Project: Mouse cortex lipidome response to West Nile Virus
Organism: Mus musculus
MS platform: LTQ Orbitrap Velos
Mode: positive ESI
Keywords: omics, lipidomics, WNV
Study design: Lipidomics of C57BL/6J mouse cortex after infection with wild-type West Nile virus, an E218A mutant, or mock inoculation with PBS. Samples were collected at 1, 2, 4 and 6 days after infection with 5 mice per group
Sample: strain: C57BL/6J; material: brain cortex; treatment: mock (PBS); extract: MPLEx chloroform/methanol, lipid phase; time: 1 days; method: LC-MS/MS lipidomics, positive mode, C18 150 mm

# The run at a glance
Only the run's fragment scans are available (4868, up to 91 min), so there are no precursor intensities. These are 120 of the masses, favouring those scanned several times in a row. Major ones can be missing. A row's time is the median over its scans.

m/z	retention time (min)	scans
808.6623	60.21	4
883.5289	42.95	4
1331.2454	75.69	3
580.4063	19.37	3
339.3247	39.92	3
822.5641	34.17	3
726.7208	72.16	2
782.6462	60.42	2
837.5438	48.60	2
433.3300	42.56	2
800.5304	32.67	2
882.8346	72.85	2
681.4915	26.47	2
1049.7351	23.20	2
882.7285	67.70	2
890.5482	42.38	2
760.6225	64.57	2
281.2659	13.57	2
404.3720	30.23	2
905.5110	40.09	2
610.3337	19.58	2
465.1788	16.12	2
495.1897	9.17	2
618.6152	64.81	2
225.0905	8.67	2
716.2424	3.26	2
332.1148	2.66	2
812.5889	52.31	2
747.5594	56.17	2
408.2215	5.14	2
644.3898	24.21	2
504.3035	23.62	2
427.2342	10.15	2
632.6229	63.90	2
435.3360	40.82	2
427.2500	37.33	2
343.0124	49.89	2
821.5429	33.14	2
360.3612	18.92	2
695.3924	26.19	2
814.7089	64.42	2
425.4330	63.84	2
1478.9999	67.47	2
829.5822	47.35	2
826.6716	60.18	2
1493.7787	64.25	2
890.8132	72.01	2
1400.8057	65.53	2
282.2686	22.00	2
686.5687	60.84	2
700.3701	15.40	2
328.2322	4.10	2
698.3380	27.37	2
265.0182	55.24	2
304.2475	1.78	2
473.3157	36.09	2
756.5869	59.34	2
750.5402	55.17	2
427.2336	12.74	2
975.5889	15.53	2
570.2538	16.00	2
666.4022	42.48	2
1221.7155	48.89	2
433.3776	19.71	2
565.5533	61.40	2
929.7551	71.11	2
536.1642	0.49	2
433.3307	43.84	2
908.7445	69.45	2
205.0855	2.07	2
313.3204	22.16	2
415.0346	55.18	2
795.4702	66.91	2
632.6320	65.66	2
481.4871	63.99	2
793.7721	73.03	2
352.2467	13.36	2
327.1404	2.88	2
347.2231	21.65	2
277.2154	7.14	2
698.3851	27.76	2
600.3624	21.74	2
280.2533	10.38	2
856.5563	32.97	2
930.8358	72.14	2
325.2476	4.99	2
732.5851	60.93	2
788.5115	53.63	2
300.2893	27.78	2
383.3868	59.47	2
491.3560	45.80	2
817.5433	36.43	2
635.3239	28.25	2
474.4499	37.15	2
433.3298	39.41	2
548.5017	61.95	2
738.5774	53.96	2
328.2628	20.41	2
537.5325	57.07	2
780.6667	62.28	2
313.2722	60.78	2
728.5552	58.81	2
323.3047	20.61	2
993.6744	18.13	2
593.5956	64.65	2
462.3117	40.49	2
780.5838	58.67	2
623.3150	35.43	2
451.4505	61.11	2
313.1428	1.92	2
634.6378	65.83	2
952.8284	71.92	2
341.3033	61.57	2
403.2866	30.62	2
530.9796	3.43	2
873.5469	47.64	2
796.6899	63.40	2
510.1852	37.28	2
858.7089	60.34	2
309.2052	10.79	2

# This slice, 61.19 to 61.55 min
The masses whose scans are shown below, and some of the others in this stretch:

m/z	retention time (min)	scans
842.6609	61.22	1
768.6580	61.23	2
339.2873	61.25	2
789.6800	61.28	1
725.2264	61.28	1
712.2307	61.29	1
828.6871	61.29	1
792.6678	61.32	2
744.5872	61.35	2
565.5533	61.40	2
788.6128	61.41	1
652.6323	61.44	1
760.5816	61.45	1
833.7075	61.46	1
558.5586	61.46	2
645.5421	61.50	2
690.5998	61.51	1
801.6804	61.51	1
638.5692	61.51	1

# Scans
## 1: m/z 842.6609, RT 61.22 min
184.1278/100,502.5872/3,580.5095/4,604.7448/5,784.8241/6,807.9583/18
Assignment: The ion is C48H93NO8P+. This scan alone may not settle the call. Some main peaks are unassigned, so the spectrum may be mixed.

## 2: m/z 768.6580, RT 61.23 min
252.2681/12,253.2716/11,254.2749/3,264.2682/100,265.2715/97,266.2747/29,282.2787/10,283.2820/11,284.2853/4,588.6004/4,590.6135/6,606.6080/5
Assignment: Ion formula probably C46H88NO7+. What was isolated is the M+2 isotope of that ion.

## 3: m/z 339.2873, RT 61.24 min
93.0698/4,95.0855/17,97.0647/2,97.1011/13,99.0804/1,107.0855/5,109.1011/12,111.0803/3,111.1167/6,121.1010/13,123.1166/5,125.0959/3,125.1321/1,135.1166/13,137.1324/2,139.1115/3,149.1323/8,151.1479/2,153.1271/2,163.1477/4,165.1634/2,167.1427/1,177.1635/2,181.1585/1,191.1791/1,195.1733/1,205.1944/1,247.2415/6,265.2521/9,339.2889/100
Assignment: Ion C21H39O3+, likely [M+H-H2O]+ of C21H40O4; structure open.
Peak formulas, by exact mass:
- 93.0698 C7H9+
- 95.0855 C7H11+
- 97.0647 C6H9O+
- 97.1011 C7H13+
- 99.0804 C6H11O+
- 107.0855 C8H11+
- 109.1011 C8H13+
- 111.0803 C7H11O+
- 111.1167 C8H15+
- 121.1010 C9H13+
- 123.1166 C9H15+
- 125.0959 C8H13O+
- 125.1321 C9H17+
- 135.1166 C10H15+
- 137.1324 C10H17+
- 139.1115 C9H15O+
- 149.1323 C11H17+
- 151.1479 C11H19+
- 153.1271 C10H17O+
- 163.1477 C12H19+
- 165.1634 C12H21+
- 167.1427 C11H19O+
- 177.1635 C13H21+
- 181.1585 C12H21O+
- 191.1791 C14H23+
- 205.1944 C15H25+
- 247.2415 C18H31+ (loss of C3H8O3)
- 265.2521 C18H33O+ (loss of C3H6O2)
- 339.2889 C21H39O3+ (precursor)

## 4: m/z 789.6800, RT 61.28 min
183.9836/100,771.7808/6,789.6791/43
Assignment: Ion formula probably C45H94N2O6P+. This scan alone may not settle the call. Some main peaks are unassigned, so the spectrum may be mixed.

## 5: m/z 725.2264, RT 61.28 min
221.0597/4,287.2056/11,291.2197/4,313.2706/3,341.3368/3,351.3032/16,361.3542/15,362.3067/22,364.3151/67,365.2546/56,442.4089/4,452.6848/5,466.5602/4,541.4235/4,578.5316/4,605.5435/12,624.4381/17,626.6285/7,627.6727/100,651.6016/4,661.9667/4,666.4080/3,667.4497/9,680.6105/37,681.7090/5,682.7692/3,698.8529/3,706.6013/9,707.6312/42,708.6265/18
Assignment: Ion formula probably C33H41O18+. This scan alone may not settle the call. Some main peaks are unassigned, so the spectrum may be mixed.

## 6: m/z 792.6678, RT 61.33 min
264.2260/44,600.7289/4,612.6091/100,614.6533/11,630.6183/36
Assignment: A weak lead: HexCer 42:2;O2, C48H91NO8, [M+H-H2O]+.
Peak formulas, by exact mass:
- 612.6091 C42H78NO+
- 630.6183 C42H80NO2+

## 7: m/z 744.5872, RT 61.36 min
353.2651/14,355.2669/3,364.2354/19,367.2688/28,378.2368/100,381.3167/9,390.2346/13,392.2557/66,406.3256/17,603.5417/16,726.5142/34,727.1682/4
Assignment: Ion formula probably C42H83NO7P+. This scan alone may not settle the call.

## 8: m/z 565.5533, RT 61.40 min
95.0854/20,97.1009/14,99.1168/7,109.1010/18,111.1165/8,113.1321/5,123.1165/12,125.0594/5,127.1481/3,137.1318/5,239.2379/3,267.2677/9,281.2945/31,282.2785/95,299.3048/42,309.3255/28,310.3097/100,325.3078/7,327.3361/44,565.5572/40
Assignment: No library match. No formula scored well. Small ions: 137.1318 C10H17+, 123.1165 C9H15+, 111.1165 C8H15+, 109.1010 C8H13+, 99.1168 C7H15+, 97.1009 C7H13+, 95.0854 C7H11+.

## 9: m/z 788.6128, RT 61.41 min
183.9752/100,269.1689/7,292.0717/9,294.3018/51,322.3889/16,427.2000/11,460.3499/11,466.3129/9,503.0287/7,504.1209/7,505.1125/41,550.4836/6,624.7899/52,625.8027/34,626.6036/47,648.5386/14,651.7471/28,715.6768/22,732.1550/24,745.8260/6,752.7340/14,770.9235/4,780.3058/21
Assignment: Ion formula probably C44H87NO8P+.

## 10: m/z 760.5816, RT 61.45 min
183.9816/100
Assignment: The ion is C42H83NO8P+. This scan alone may not settle the call. Some main peaks are unassigned, so the spectrum may be mixed.

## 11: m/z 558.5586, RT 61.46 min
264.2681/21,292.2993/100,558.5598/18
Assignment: Ion C38H72NO+, likely [M+H-2H2O]+ of C38H75NO3; structure open.
Peak formulas, by exact mass:
- 264.2681 C18H34N+
- 292.2993 C20H38N+
- 558.5598 C38H72NO+ (precursor)

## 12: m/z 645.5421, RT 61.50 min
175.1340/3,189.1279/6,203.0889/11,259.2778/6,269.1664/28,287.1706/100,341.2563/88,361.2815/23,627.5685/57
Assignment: Ion formula probably C41H73O5+. This scan alone may not settle the call. Some main peaks are unassigned, so the spectrum may be mixed.

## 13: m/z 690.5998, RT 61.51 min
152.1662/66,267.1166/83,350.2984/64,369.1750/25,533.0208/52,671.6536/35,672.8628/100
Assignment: Ion formula probably C43H80NO5+. This scan alone may not settle the call.

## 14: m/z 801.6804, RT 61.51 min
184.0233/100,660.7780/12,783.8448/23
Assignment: Ion formula probably C46H94N2O6P+. This scan alone may not settle the call.

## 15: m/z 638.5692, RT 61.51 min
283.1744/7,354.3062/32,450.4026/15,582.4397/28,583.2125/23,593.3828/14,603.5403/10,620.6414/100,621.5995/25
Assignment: Ion formula probably C39H76NO5+. Some main peaks are unassigned, so the spectrum may be mixed.

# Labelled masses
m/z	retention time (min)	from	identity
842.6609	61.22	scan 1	probably C48H93NO8P+ (the spectrum may be mixed)
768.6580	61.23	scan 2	perhaps an isotope peak of C46H88NO7+
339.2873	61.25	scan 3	probably C21H40O4 [M+H-H2O]+
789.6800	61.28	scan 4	tentatively C45H94N2O6P+ (the spectrum may be mixed)
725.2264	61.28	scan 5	tentatively C33H41O18+ (the spectrum may be mixed)
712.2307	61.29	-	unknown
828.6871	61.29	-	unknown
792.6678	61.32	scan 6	tentatively HexCer 42:2;O2, C48H91NO8 [M+H-H2O]+
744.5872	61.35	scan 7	tentatively C42H83NO7P+
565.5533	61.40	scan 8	unknown
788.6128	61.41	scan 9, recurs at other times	tentatively C44H87NO8P+ (perhaps background, or a peak's tail)
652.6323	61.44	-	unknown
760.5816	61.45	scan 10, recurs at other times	probably C42H83NO8P+ (the spectrum may be mixed) (perhaps background, or a peak's tail)
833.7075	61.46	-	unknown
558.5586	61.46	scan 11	probably C38H75NO3 [M+H-2H2O]+
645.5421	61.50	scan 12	tentatively C41H73O5+ (the spectrum may be mixed)
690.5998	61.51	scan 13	tentatively C43H80NO5+
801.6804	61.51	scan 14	tentatively C46H94N2O6P+
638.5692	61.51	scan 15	tentatively C39H76NO5+ (the spectrum may be mixed)